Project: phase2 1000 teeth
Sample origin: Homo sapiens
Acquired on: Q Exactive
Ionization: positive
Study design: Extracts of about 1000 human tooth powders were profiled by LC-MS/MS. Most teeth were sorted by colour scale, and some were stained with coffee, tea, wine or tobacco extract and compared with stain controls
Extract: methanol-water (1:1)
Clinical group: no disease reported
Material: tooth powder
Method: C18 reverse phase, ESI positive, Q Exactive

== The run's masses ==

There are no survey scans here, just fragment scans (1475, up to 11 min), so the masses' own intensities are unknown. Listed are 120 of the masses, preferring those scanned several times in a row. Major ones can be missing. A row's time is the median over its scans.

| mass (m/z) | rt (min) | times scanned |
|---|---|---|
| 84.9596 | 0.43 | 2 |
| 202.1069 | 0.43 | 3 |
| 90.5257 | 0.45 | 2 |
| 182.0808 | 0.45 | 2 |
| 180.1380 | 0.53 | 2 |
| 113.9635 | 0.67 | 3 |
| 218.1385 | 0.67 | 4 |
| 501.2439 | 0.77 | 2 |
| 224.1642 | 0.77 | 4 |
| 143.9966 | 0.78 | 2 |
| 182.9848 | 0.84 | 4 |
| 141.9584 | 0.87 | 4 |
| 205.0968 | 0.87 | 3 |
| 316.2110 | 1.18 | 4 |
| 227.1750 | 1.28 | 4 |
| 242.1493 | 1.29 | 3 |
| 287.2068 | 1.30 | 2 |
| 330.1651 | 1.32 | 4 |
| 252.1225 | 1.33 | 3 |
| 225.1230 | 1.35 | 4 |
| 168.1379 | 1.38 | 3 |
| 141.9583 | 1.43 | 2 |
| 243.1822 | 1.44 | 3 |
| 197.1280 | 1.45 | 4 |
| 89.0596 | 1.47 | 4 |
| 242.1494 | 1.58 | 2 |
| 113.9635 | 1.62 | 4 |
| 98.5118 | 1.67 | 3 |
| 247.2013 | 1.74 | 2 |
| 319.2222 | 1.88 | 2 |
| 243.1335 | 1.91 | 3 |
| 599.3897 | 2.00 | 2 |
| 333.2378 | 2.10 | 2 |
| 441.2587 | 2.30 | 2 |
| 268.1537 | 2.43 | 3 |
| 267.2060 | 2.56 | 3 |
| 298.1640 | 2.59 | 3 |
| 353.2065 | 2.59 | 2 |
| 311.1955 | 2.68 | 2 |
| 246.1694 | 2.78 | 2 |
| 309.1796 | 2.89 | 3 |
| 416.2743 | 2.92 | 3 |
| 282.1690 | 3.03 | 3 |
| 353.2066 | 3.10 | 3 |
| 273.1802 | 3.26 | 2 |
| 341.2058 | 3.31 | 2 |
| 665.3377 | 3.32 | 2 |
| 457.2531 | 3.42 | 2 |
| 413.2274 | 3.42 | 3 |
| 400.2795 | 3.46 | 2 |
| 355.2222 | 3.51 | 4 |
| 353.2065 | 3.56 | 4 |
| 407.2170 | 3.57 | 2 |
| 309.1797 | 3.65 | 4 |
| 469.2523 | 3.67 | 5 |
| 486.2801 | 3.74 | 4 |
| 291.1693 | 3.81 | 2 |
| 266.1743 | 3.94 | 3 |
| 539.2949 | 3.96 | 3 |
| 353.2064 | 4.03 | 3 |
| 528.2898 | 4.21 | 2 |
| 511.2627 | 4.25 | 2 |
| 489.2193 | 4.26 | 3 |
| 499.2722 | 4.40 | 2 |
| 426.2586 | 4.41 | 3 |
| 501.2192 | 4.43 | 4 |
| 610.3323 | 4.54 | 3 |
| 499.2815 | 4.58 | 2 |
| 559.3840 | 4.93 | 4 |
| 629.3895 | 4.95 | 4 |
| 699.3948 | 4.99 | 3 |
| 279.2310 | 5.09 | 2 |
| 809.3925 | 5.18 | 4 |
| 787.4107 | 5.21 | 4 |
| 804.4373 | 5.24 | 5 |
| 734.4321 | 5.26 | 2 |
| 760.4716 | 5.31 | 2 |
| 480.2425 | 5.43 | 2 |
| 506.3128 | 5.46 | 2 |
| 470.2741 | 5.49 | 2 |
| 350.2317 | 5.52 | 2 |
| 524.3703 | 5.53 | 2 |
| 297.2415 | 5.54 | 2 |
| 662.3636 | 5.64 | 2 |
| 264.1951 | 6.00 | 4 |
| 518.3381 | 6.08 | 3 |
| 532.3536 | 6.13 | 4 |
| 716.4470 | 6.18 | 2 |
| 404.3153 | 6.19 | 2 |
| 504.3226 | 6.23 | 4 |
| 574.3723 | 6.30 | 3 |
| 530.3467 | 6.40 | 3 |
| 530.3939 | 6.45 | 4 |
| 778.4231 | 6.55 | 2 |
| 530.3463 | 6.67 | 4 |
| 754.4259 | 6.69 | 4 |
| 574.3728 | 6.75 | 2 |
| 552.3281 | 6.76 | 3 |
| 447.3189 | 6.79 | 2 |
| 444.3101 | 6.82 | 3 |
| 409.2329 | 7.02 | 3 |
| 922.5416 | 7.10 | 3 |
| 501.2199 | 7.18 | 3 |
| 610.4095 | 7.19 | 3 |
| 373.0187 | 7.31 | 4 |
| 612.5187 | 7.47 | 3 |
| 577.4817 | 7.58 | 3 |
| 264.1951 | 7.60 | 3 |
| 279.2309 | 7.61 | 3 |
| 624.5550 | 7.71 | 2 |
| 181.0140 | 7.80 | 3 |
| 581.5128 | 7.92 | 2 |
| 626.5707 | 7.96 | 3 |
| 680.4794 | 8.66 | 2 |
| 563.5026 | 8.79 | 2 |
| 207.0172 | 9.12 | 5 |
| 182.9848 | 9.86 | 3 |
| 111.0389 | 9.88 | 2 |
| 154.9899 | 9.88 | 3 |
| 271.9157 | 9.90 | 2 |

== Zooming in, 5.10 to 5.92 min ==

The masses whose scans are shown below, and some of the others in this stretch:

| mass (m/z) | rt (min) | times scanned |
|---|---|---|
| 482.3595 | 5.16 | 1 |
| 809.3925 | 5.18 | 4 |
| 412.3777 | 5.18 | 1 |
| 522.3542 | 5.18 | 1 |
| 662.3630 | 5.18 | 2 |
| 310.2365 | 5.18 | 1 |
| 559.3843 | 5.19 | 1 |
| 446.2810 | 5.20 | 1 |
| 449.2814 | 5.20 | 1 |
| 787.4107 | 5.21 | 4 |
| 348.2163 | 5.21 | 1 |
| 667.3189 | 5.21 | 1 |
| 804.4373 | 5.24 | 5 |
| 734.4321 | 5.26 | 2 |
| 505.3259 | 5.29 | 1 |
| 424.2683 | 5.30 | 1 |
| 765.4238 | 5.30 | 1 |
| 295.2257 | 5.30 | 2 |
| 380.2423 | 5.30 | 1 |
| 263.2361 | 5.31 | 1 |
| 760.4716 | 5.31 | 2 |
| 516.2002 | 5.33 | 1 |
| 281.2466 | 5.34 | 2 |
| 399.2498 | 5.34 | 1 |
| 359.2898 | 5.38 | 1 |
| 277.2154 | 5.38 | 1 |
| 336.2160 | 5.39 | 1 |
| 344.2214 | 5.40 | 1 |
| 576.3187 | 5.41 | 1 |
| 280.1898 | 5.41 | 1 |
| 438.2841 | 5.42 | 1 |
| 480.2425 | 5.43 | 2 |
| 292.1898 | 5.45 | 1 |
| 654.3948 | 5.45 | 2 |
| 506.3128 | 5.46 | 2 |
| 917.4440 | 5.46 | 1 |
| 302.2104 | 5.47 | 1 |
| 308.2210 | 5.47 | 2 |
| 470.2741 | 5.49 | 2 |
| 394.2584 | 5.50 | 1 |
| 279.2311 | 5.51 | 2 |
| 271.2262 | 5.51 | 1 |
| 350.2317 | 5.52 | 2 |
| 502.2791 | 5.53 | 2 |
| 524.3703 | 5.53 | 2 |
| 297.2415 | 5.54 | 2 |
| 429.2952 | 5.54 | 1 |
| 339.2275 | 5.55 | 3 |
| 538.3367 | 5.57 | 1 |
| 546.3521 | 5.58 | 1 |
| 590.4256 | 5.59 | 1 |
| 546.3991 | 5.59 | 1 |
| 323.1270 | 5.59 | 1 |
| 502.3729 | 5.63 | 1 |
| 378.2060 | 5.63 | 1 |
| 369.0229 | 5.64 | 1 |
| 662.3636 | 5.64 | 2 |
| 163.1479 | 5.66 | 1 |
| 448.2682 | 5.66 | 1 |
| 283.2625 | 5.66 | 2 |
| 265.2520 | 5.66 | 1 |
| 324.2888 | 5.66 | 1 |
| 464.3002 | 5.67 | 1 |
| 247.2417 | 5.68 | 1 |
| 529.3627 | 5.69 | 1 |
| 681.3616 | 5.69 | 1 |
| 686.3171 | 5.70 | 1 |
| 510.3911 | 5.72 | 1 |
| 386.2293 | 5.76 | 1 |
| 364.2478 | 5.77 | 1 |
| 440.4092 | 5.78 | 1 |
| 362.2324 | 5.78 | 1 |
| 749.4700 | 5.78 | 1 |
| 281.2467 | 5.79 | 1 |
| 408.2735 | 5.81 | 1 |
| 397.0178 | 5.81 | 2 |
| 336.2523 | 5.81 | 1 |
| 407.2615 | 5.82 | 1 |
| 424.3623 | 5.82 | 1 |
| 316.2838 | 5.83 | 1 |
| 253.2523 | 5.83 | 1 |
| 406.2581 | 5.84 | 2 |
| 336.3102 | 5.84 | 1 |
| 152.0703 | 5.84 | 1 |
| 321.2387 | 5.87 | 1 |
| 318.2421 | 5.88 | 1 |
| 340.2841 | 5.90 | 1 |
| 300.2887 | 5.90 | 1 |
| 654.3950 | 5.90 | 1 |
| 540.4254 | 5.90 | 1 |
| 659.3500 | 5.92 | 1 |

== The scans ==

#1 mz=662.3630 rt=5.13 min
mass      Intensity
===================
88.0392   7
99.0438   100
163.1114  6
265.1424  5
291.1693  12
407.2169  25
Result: Small ions: 99.0438 C5H7O2+, 88.0392 C3H6NO2+.

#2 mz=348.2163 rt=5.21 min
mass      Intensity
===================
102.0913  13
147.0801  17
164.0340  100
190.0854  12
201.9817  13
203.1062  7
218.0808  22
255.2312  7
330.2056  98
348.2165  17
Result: C20H30NO4+; most likely C20H29NO4 as [M+H]+. No structure assigned. Confidence 0.82. Class: Benzene and substituted derivatives.
Peak formulas, by exact mass: 348.2165 = C20H30NO4+ (precursor) | 330.2056 = C20H28NO3+ | 218.0808 = C12H12NO3+ | 203.1062 = C13H15O2+ | 190.0854 = C11H12NO2+ | 164.0340 = C8H6NO3+ | 147.0801 = C10H11O+ | 102.0913 = C5H12NO+

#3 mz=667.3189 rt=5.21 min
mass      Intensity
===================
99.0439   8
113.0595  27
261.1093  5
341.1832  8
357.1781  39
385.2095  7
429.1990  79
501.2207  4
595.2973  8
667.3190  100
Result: Small ions: 113.0595 C6H9O2+, 99.0439 C5H7O2+.

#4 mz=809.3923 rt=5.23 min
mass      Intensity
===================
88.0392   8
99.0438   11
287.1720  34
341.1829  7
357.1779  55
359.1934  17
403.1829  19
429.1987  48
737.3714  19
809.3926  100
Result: Tentative composition C40H58N4NaO12+. Confidence 0.56.
Peak formulas, by exact mass: 809.3926 = C40H58N4NaO12+ (precursor) | 99.0438 = C5H7O2+ | 88.0392 = C3H6NO2+

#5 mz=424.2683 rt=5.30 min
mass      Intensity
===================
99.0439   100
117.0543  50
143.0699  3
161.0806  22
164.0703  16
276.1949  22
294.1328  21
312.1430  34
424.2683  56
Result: Ion formula C23H38NO6+; adduct and structure open. Confidence 0.94. Class: Benzene and substituted derivatives.
Peak formulas, by exact mass: 424.2683 = C23H38NO6+ (precursor) | 312.1430 = C15H22NO6+ | 294.1328 = C15H20NO5+ | 276.1949 = C17H26NO2+ | 164.0703 = C9H10NO2+ | 161.0806 = C7H13O4+ | 117.0543 = C5H9O3+ | 99.0439 = C5H7O2+

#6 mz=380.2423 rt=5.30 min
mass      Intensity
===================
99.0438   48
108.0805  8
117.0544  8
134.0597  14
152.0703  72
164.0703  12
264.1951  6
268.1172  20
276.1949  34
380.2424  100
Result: C21H34NO5+; most likely C21H33NO5 as [M+H]+. No structure assigned. Confidence 0.99. Class: Benzene and substituted derivatives.
Peak formulas, by exact mass: 380.2424 = C21H34NO5+ (precursor) | 276.1949 = C17H26NO2+ | 268.1172 = C13H18NO5+ | 264.1951 = C16H26NO2+ | 164.0703 = C9H10NO2+ | 152.0703 = C8H10NO2+ | 134.0597 = C8H8NO+ | 117.0544 = C5H9O3+ | 108.0805 = C7H10N+ | 99.0438 = C5H7O2+

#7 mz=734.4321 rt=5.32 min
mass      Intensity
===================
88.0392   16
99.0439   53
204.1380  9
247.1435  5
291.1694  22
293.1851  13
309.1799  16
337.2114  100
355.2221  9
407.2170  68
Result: Small ions: 99.0439 C5H7O2+, 88.0392 C3H6NO2+.

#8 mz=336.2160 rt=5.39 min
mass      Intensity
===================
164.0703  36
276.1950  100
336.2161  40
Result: C19H30NO4+; most likely C19H29NO4 as [M+H]+. No structure assigned. Confidence 0.79.
Peak formulas, by exact mass: 336.2161 = C19H30NO4+ (precursor) | 276.1950 = C17H26NO2+ | 164.0703 = C9H10NO2+

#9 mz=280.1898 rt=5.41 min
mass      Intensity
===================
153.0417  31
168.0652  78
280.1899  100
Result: C16H26NO3+; most likely C16H25NO3 as [M+H]+. No structure assigned. Confidence 0.82.
Structure candidates for C16H25NO3 [M+H]+, most likely first: octyl 3-amino-4-methoxybenzoate, CCCCCCCCOC(=O)c1ccc(OC)c(N)c1 0.12 | octan-2-yl 3-amino-4-methoxybenzoate, CCCCCCC(C)OC(=O)c1ccc(OC)c(N)c1 0.07 | 2-ethylhexyl 3-amino-4-methoxybenzoate, CCCCC(CC)COC(=O)c1ccc(OC)c(N)c1 0.04 | none of these 0.77
Peak formulas, by exact mass: 280.1899 = C16H26NO3+ (precursor) | 168.0652 = C8H10NO3+ | 153.0417 = C7H7NO3+•

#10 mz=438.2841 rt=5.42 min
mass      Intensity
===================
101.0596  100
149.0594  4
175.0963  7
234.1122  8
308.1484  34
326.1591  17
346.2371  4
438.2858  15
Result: Tentative composition C24H40NO6+. Confidence 0.81.
Peak formulas, by exact mass: 438.2858 = C24H40NO6+ (precursor) | 346.2371 = C21H32NO3+ | 326.1591 = C16H24NO6+ | 308.1484 = C16H22NO5+ | 234.1122 = C13H16NO3+ | 175.0963 = C8H15O4+ | 101.0596 = C5H9O2+

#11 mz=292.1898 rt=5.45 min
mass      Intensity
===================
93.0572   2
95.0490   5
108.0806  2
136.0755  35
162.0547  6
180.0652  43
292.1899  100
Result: C17H26NO3+; most likely C17H25NO3 as [M+H]+. No structure assigned. Confidence 0.97. Class: Benzene and substituted derivatives.
Structure candidates for C17H25NO3 [M+H]+, most likely first: octyl 4-acetamidobenzoate, CCCCCCCCOC(=O)c1ccc(NC(C)=O)cc1 (in silico) 0.14 | CCCCCCCCOC(=O)c1ccc(N(C)C=O)cc1 (in silico) 0.05 | none of these 0.81
Peak formulas, by exact mass: 292.1899 = C17H26NO3+ (precursor) | 180.0652 = C9H10NO3+ | 162.0547 = C9H8NO2+ | 136.0755 = C8H10NO+ | 108.0806 = C7H10N+ | 95.0490 = C6H7O+

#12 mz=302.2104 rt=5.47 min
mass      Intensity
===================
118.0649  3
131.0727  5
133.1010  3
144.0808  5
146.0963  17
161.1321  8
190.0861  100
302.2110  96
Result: C19H28NO2+; most likely C19H27NO2 as [M+H]+. No structure assigned. Confidence 0.79.
Structure candidates for C19H27NO2 [M+H]+, most likely first: 2-ethylhexyl 1-ethenyl-2,3-dihydroindole-5-carboxylate, C=CN1CCc2cc(C(=O)OCC(CC)CCCC)ccc21 0.17 | octyl 2-(1H-isoquinolin-2-yl)acetate, CCCCCCCCOC(=O)CN1C=Cc2ccccc2C1 0.04 | none of these 0.79
Peak formulas, by exact mass: 302.2110 = C19H28NO2+ (precursor) | 190.0861 = C11H12NO2+ | 161.1321 = C12H17+ | 146.0963 = C10H12N+ | 144.0808 = C10H10N+

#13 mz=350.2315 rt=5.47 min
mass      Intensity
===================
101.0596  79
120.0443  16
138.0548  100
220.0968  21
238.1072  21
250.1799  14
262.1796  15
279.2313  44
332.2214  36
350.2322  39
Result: Ion formula C20H32NO4+; adduct and structure open. Confidence 1.00. Class: Benzene and substituted derivatives.
Peak formulas, by exact mass: 350.2322 = C20H32NO4+ (precursor) | 332.2214 = C20H30NO3+ | 279.2313 = C18H31O2+ | 262.1796 = C16H24NO2+ | 250.1799 = C15H24NO2+ | 238.1072 = C12H16NO4+ | 220.0968 = C12H14NO3+ | 138.0548 = C7H8NO2+ | 120.0443 = C7H6NO+ | 101.0596 = C5H9O2+

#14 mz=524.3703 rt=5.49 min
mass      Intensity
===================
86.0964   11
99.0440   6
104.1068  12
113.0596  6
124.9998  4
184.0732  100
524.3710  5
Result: [M+H]+ of LPC 18:0, C26H54NO7P (rule-based lipid annotation).
Peak formulas, by exact mass: 524.3710 = C26H55NO7P+ (precursor) | 184.0732 = C5H15NO4P+ | 124.9998 = C2H6O4P+ | 113.0596 = C6H9O2+ | 104.1068 = C5H14NO+ | 99.0440 = C5H7O2+ | 86.0964 = C5H12N+

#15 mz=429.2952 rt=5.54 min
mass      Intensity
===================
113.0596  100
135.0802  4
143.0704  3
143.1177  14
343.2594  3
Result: Ranked ion formulas (unconfirmed): C22H41N2O6+ 0.57. The first would be C22H40N2O6 as [M+H]+. Under C22H41N2O6+: assigned ions: 143.1177 C7H15N2O+, 113.0596 C6H9O2+.

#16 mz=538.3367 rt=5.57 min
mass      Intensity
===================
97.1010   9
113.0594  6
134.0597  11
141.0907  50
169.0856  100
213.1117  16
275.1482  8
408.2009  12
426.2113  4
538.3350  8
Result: Tentative composition C29H48NO8+. Confidence 0.78.
Peak formulas, by exact mass: 538.3350 = C29H48NO8+ (precursor) | 408.2009 = C21H30NO7+ | 275.1482 = C13H23O6+ | 213.1117 = C11H17O4+ | 169.0856 = C9H13O3+ | 141.0907 = C8H13O2+ | 134.0597 = C8H8NO+ | 113.0594 = C6H9O2+ | 97.1010 = C7H13+

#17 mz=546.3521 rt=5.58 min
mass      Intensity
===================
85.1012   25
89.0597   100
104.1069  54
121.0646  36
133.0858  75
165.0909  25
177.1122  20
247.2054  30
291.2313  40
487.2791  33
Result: Comes out with scan 14, and together they fit one molecule, C26H54NO7P, as [M+H]+ there and [M+Na]+ here. A weak lead: LPC 18:0, C26H54NO7P, [M+Na]+. Confidence 0.60.
Peak formulas, by exact mass: 487.2791 = C23H45NaO7P+ | 291.2313 = C19H31O2+ | 247.2054 = C17H27O+ | 165.0909 = C10H13O2+ | 121.0646 = C8H9O+ | 104.1069 = C5H14NO+ | 85.1012 = C6H13+

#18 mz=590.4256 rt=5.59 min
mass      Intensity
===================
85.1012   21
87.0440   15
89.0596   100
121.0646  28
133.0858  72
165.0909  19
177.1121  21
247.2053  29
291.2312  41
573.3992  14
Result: Tentatively CCCCCCCCCc1ccc(OCCOCCOCCOCCOCCOCCOCCOCCO)cc1 or a related isomer (C31H56O9, [M+NH4]+). Confidence 0.52. Class: Phenol ethers.
Structure candidates for C31H56O9 [M+NH4]+, most likely first: CCCCCCCCCc1ccc(OCCOCCOCCOCCOCCOCCOCCOCCO)cc1 0.30 | CCCCCCC(C)(C)c1ccc(OCCOCCOCCOCCOCCOCCOCCOCCO)cc1 0.20 | none of these 0.50
Peak formulas, by exact mass: 573.3992 = C31H57O9+ | 291.2312 = C19H31O2+ | 247.2053 = C17H27O+ | 165.0909 = C10H13O2+ | 121.0646 = C8H9O+ | 87.0440 = C4H7O2+ | 85.1012 = C6H13+

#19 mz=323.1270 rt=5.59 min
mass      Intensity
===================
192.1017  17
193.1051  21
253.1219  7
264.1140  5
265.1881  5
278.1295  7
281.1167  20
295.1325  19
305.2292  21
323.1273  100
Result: Tentative composition C20H19O4+. Confidence 0.81.
Peak formulas, by exact mass: 323.1273 = C20H19O4+ (precursor) | 295.1325 = C19H19O3+ | 281.1167 = C18H17O3+ | 278.1295 = C19H18O2+• | 264.1140 = C18H16O2+• | 253.1219 = C17H17O2+

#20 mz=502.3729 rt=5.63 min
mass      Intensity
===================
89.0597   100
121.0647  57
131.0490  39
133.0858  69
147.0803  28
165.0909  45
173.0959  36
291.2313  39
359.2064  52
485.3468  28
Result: Ion formula C27H52NO7+; adduct and structure open. Confidence 1.00. Class: Benzene and substituted derivatives.
Peak formulas, by exact mass: 485.3468 = C27H49O7+ | 359.2064 = C18H31O7+ | 173.0959 = C12H13O+ | 165.0909 = C10H13O2+ | 147.0803 = C10H11O+ | 131.0490 = C9H7O+ | 121.0647 = C8H9O+

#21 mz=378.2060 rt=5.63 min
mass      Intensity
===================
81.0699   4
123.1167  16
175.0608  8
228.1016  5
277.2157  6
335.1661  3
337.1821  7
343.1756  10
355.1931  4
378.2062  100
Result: Small ions: 123.1167 C9H15+, 81.0699 C6H9+.

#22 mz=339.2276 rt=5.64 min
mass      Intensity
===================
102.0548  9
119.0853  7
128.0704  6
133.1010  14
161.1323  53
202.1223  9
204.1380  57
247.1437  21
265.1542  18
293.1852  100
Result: C18H31N2O4+; most likely C18H30N2O4 as [M+H]+. No structure assigned. Confidence 0.72.
Peak formulas, by exact mass: 293.1852 = C16H25N2O3+ | 265.1542 = C14H21N2O3+ | 204.1380 = C13H18NO+ | 161.1323 = C12H17+ | 133.1010 = C10H13+ | 128.0704 = C6H10NO2+ | 119.0853 = C9H11+ | 102.0548 = C4H8NO2+

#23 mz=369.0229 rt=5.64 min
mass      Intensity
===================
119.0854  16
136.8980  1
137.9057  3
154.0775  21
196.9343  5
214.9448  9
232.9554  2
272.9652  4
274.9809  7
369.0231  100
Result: Small ions: 119.0854 C9H11+. Ranked ion formulas (unconfirmed): C18H14BrN2O2+ 0.42.

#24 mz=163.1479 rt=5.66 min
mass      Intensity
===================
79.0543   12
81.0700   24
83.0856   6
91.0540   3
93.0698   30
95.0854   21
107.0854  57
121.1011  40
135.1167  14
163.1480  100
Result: Ion formula C12H19+; adduct and structure open. Confidence 1.00.
Peak formulas, by exact mass: 163.1480 = C12H19+ (precursor) | 135.1167 = C10H15+ | 121.1011 = C9H13+ | 107.0854 = C8H11+ | 95.0854 = C7H11+ | 93.0698 = C7H9+ | 91.0540 = C7H7+ | 83.0856 = C6H11+ | 81.0700 = C6H9+ | 79.0543 = C6H7+

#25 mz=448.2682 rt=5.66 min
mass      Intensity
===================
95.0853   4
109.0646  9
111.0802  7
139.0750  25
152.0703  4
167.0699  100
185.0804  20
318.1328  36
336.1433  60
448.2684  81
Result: C25H38NO6+; most likely C25H37NO6 as [M+H]+. No structure assigned. Confidence 0.75.
Peak formulas, by exact mass: 448.2684 = C25H38NO6+ (precursor) | 336.1433 = C17H22NO6+ | 318.1328 = C17H20NO5+ | 185.0804 = C9H13O4+ | 167.0699 = C9H11O3+ | 139.0750 = C8H11O2+ | 111.0802 = C7H11O+ | 109.0646 = C7H9O+ | 95.0853 = C7H11+

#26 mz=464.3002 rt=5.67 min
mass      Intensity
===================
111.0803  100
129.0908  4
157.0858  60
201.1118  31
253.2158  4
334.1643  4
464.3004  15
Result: Tentative composition C26H42NO6+. Confidence 0.74.
Peak formulas, by exact mass: 464.3004 = C26H42NO6+ (precursor) | 334.1643 = C18H24NO5+ | 201.1118 = C10H17O4+ | 157.0858 = C8H13O3+ | 129.0908 = C7H13O2+ | 111.0803 = C7H11O+

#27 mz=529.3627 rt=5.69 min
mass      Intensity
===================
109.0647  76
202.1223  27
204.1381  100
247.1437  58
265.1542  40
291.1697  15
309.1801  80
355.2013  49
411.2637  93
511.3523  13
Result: C31H49N2O5+; most likely C31H48N2O5 as [M+H]+. No structure assigned. Confidence 0.89. Class: Benzene and substituted derivatives.
Peak formulas, by exact mass: 511.3523 = C31H47N2O4+ | 411.2637 = C25H35N2O3+ | 355.2013 = C21H27N2O3+ | 309.1801 = C16H25N2O4+ | 291.1697 = C16H23N2O3+ | 265.1542 = C14H21N2O3+ | 247.1437 = C14H19N2O2+ | 204.1381 = C13H18NO+ | 202.1223 = C13H16NO+ | 109.0647 = C7H9O+

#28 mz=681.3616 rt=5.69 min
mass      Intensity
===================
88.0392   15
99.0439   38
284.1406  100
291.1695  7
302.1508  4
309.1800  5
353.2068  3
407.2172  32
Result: Small ions: 99.0439 C5H7O2+, 88.0392 C3H6NO2+.

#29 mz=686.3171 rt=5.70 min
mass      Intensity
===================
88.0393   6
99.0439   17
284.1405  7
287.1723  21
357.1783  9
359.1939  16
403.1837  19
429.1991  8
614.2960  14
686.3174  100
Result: Small ions: 99.0439 C5H7O2+, 88.0393 C3H6NO2+. Ranked ion formulas (unconfirmed): C36H48NO12+ 0.14.

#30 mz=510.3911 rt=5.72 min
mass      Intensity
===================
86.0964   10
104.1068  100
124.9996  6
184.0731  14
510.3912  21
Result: Probably LPC O-18:0, C26H56NO6P, as [M+H]+. Confidence 0.76.
Peak formulas, by exact mass: 510.3912 = C26H57NO6P+ (precursor) | 184.0731 = C5H15NO4P+ | 124.9996 = C2H6O4P+ | 104.1068 = C5H14NO+ | 86.0964 = C5H12N+

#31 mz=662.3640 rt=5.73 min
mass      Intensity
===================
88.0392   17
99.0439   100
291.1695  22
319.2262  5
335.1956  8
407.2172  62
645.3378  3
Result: Small ions: 99.0439 C5H7O2+, 88.0392 C3H6NO2+. Ranked ion formulas (unconfirmed): C34H52N3O10+ 0.29; C35H56N3O5S2+ 0.10.

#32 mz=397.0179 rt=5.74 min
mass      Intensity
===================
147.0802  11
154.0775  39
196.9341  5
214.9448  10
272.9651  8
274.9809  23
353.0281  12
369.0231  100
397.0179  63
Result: Losses from the precursor: CO to 369.0231, CO2 to 353.0281. Ranked ion formulas (unconfirmed): C16H15BrFN2O4+ 0.09.

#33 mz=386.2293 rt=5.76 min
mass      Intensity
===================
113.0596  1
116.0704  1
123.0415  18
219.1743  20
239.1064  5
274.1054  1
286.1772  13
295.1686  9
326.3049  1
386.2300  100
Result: Tentative composition C21H33NNaO4+. Confidence 0.81.
Structure candidates for C21H33NO4 [M+Na]+, most likely first: N-Dodecanoyl-Tyrosine, CCCCCCCCCCCC(=O)NC(Cc1ccc(O)cc1)C(=O)O 0.08 | CC=C(C)C(=O)OC(C=C(C)C1CCC(C)(NC=O)CC1)C1OC1(C)C (in silico) 0.04 | none of these 0.88
Peak formulas, by exact mass: 386.2300 = C21H33NNaO4+ (precursor) | 295.1686 = C20H23O2+ | 286.1772 = C16H25NNaO2+ | 219.1743 = C15H23O+ | 123.0415 = C5H8NaO2+ | 116.0704 = C5H10NO2+ | 113.0596 = C6H9O2+

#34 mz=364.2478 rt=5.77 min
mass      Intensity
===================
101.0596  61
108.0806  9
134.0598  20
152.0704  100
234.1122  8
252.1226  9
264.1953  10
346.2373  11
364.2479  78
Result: C21H34NO4+; most likely C21H33NO4 as [M+H]+. No structure assigned. Confidence 0.94. Class: Benzene and substituted derivatives.
Peak formulas, by exact mass: 364.2479 = C21H34NO4+ (precursor) | 346.2373 = C21H32NO3+ | 264.1953 = C16H26NO2+ | 252.1226 = C13H18NO4+ | 234.1122 = C13H16NO3+ | 152.0704 = C8H10NO2+ | 134.0598 = C8H8NO+ | 108.0806 = C7H10N+ | 101.0596 = C5H9O2+

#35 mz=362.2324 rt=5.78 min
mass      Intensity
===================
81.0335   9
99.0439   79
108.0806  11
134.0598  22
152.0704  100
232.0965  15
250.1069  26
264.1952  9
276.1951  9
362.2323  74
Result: C21H32NO4+; most likely C21H31NO4 as [M+H]+. No structure assigned. Confidence 0.91. Class: Benzene and substituted derivatives.
Peak formulas, by exact mass: 362.2323 = C21H32NO4+ (precursor) | 276.1951 = C17H26NO2+ | 264.1952 = C16H26NO2+ | 250.1069 = C13H16NO4+ | 232.0965 = C13H14NO3+ | 152.0704 = C8H10NO2+ | 134.0598 = C8H8NO+ | 108.0806 = C7H10N+ | 99.0439 = C5H7O2+ | 81.0335 = C5H5O+

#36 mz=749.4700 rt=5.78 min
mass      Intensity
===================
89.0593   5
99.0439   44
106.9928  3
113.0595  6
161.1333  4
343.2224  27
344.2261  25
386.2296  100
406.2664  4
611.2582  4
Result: Comes out with scan 34, and the two masses fit one molecule, C21H33NO4, as [M+H]+ there and [2M+Na]+ here. From this scan alone: Small ions: 113.0595 C6H9O2+, 99.0439 C5H7O2+.

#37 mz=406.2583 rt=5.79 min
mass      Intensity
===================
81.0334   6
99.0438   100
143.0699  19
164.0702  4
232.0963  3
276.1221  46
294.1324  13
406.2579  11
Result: C23H36NO5+; most likely C23H35NO5 as [M+H]+. No structure assigned. Confidence 0.86.
Peak formulas, by exact mass: 406.2579 = C23H36NO5+ (precursor) | 294.1324 = C15H20NO5+ | 276.1221 = C15H18NO4+ | 164.0702 = C9H10NO2+ | 143.0699 = C7H11O3+ | 99.0438 = C5H7O2+ | 81.0334 = C5H5O+

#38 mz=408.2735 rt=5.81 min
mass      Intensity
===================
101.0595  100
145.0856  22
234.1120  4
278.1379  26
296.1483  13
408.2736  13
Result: Ion formula C23H38NO5+; adduct and structure open. Confidence 0.99.
Peak formulas, by exact mass: 408.2736 = C23H38NO5+ (precursor) | 296.1483 = C15H22NO5+ | 278.1379 = C15H20NO4+ | 145.0856 = C7H13O3+ | 101.0595 = C5H9O2+

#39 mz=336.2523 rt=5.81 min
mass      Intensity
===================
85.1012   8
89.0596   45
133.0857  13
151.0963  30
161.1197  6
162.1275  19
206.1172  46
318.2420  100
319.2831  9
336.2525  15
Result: C20H34NO3+; most likely C20H33NO3 as [M+H]+. No structure assigned. Confidence 0.95. Class: Benzene and substituted derivatives.
Peak formulas, by exact mass: 336.2525 = C20H34NO3+ (precursor) | 318.2420 = C20H32NO2+ | 206.1172 = C12H16NO2+ | 162.1275 = C11H16N+ | 85.1012 = C6H13+

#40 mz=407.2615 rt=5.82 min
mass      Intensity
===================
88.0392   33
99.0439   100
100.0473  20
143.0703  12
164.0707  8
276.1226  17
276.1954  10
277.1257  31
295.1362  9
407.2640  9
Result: C23H36NO5+; most likely C23H35NO5 as [M+H]+. No structure assigned. The selected precursor is its M+1 isotope peak. Confidence 0.77.

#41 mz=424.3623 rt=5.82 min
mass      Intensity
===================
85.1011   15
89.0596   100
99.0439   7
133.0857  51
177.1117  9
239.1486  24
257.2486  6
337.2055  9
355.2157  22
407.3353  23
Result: Likely Laureth-5, CCCCCCCCCCCCOCCOCCOCCOCCOCCO or a close isomer (C22H46O6, [M+NH4]+). Confidence 0.80. Class: Organooxygen compounds.
Peak formulas, by exact mass: 407.3353 = C22H47O6+ | 239.1486 = C10H23O6+ | 99.0439 = C5H7O2+ | 85.1011 = C6H13+

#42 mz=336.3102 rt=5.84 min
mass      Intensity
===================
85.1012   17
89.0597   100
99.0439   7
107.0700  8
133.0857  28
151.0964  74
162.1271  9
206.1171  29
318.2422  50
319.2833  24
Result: Tentatively Triethylene Glycol Monododecyl Ether, CCCCCCCCCCCCOCCOCCOCCO or a related isomer (C18H38O4, [M+NH4]+). Confidence 0.69. Class: Organooxygen compounds.
Peak formulas, by exact mass: 319.2833 = C18H39O4+ | 151.0964 = C6H15O4+ | 107.0700 = C4H11O3+ | 99.0439 = C5H7O2+ | 85.1012 = C6H13+

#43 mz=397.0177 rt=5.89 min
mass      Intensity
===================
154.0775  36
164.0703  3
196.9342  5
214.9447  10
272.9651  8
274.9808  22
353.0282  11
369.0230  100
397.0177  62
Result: Losses from the precursor: CO to 369.0230, CO2 to 353.0282. Ranked ion formulas (unconfirmed): C16H15BrFN2O4+ 0.09.

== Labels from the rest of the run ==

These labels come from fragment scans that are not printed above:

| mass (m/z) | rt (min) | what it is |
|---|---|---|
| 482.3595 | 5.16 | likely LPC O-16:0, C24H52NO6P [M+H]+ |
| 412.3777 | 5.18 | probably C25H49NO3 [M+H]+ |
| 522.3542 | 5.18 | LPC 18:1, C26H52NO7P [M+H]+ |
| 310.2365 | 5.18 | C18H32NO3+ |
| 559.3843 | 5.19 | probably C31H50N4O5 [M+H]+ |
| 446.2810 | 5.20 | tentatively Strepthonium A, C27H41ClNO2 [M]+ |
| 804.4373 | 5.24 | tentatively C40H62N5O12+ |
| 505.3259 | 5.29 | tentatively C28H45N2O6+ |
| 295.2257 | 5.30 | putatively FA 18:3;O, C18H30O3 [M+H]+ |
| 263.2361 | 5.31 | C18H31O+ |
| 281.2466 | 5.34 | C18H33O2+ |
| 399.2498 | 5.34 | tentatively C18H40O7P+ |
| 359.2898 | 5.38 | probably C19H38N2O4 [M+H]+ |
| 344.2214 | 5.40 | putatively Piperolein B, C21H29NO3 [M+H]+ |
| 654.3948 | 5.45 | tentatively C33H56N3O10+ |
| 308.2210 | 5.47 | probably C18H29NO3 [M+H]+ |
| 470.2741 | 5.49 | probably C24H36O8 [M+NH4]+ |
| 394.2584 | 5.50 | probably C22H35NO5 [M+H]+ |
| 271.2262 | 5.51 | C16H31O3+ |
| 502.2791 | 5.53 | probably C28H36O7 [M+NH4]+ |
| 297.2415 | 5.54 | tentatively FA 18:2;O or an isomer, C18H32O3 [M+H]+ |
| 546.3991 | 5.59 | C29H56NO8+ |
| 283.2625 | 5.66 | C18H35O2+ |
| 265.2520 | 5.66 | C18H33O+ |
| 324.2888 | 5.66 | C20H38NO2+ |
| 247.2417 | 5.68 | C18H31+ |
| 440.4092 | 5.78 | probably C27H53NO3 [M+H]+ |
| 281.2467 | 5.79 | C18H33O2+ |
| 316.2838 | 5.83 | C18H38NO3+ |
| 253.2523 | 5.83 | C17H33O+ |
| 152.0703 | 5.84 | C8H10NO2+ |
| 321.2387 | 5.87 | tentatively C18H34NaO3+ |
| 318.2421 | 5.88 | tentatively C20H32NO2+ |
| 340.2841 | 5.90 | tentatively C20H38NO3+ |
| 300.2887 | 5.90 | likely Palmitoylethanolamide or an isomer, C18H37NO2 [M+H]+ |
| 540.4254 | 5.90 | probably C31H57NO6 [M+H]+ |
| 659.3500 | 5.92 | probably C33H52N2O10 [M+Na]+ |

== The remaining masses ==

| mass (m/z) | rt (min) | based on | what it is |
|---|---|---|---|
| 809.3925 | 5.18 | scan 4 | tentatively C40H58N4NaO12+ |
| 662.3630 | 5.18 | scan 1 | unassigned |
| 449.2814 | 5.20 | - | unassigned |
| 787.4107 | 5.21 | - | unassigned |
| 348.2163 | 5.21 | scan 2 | probably C20H29NO4 [M+H]+ |
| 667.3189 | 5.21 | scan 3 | unassigned |
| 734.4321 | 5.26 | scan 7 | unassigned |
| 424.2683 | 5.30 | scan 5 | C23H38NO6+ |
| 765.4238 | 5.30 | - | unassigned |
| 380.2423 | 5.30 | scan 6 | probably C21H33NO5 [M+H]+ |
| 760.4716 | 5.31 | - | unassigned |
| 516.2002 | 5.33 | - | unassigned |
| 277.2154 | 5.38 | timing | probably [M+H-H2O]+ of the molecule that gives 295.2257 (putatively FA 18:3;O) |
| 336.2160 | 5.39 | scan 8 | probably C19H29NO4 [M+H]+ |
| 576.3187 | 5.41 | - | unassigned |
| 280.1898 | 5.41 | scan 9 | probably C16H25NO3 [M+H]+ |
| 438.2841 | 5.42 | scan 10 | tentatively C24H40NO6+ |
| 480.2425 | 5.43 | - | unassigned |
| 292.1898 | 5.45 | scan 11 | probably C17H25NO3 [M+H]+ |
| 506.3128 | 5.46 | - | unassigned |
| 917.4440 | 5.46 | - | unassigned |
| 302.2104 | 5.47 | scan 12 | probably C19H27NO2 [M+H]+ |
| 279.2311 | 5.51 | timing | probably [M+H-H2O]+ of the molecule that gives 297.2415 (tentatively FA 18:2;O or an isomer) |
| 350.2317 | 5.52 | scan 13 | C20H32NO4+ |
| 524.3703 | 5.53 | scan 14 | LPC 18:0, C26H54NO7P [M+H]+ |
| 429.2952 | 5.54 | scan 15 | unassigned |
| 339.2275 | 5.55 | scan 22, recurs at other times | probably C18H30N2O4 [M+H]+ (perhaps background, or a peak's tail) |
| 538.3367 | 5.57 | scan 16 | tentatively C29H48NO8+ |
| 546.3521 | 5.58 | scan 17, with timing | probably [M+Na]+ of the molecule that gives 524.3703 (LPC 18:0) |
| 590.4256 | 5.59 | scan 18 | tentatively CCCCCCCCCc1ccc(OCCOCCOCCOCCOCCOCCOCCOCCO)cc1 or an isomer, C31H56O9 [M+NH4]+, usually a lab contaminant |
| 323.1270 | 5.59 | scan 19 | tentatively C20H19O4+ |
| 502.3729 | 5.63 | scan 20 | C27H52NO7+ |
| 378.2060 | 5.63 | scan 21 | unassigned |
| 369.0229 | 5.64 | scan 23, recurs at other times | unassigned (perhaps background, or a peak's tail) |
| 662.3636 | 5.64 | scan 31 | unassigned |
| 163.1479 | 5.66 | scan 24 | C12H19+ |
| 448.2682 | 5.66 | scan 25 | probably C25H37NO6 [M+H]+ |
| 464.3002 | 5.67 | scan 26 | tentatively C26H42NO6+ |
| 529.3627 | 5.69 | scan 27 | probably C31H48N2O5 [M+H]+ |
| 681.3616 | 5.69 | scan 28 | unassigned |
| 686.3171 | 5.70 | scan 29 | unassigned |
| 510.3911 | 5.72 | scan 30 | likely LPC O-18:0, C26H56NO6P [M+H]+ |
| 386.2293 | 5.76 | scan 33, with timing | probably [M+Na]+ of the molecule that gives 364.2478 (C21H33NO4) |
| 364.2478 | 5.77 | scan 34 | probably C21H33NO4 [M+H]+ |
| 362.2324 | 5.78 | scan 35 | probably C21H31NO4 [M+H]+ |
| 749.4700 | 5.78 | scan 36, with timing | probably [2M+Na]+ of the molecule that gives 364.2478 (C21H33NO4) |
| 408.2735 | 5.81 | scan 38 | C23H38NO5+ |
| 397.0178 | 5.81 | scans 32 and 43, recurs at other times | unassigned (perhaps background, or a peak's tail) |
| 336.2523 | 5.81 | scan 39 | probably C20H33NO3 [M+H]+ |
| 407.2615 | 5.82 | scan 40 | perhaps an isotope peak of C23H36NO5+ |
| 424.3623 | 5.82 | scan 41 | likely Laureth-5 or an isomer, C22H46O6 [M+NH4]+, usually a lab contaminant |
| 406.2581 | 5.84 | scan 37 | probably C23H35NO5 [M+H]+ |
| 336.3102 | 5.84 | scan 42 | tentatively Triethylene Glycol Monododecyl Ether or an isomer, C18H38O4 [M+NH4]+, usually a lab contaminant |
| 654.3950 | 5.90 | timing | probably [M+NH4]+ of the molecule that gives 659.3500 (C33H52N2O10) |

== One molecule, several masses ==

- At 5.30 min, 2 masses probably come from one molecule, putatively FA 18:3;O (C18H30O3): 295.2257 [M+H]+ and 277.2154 [M+H-H2O]+.
- At 5.53 min, 2 masses probably come from one molecule, LPC 18:0 (C26H54NO7P): 524.3703 [M+H]+ and 546.3521 [M+Na]+.
- At 5.54 min, 2 masses probably come from one molecule, tentatively FA 18:2;O or an isomer (C18H32O3): 297.2415 [M+H]+ and 279.2311 [M+H-H2O]+.
- At 5.77 min, 3 masses probably come from one molecule, C21H33NO4: 364.2478 [M+H]+, 386.2293 [M+Na]+ and 749.4700 [2M+Na]+.
- At 5.92 min, 2 masses probably come from one molecule, C33H52N2O10: 659.3500 [M+Na]+ and 654.3950 [M+NH4]+.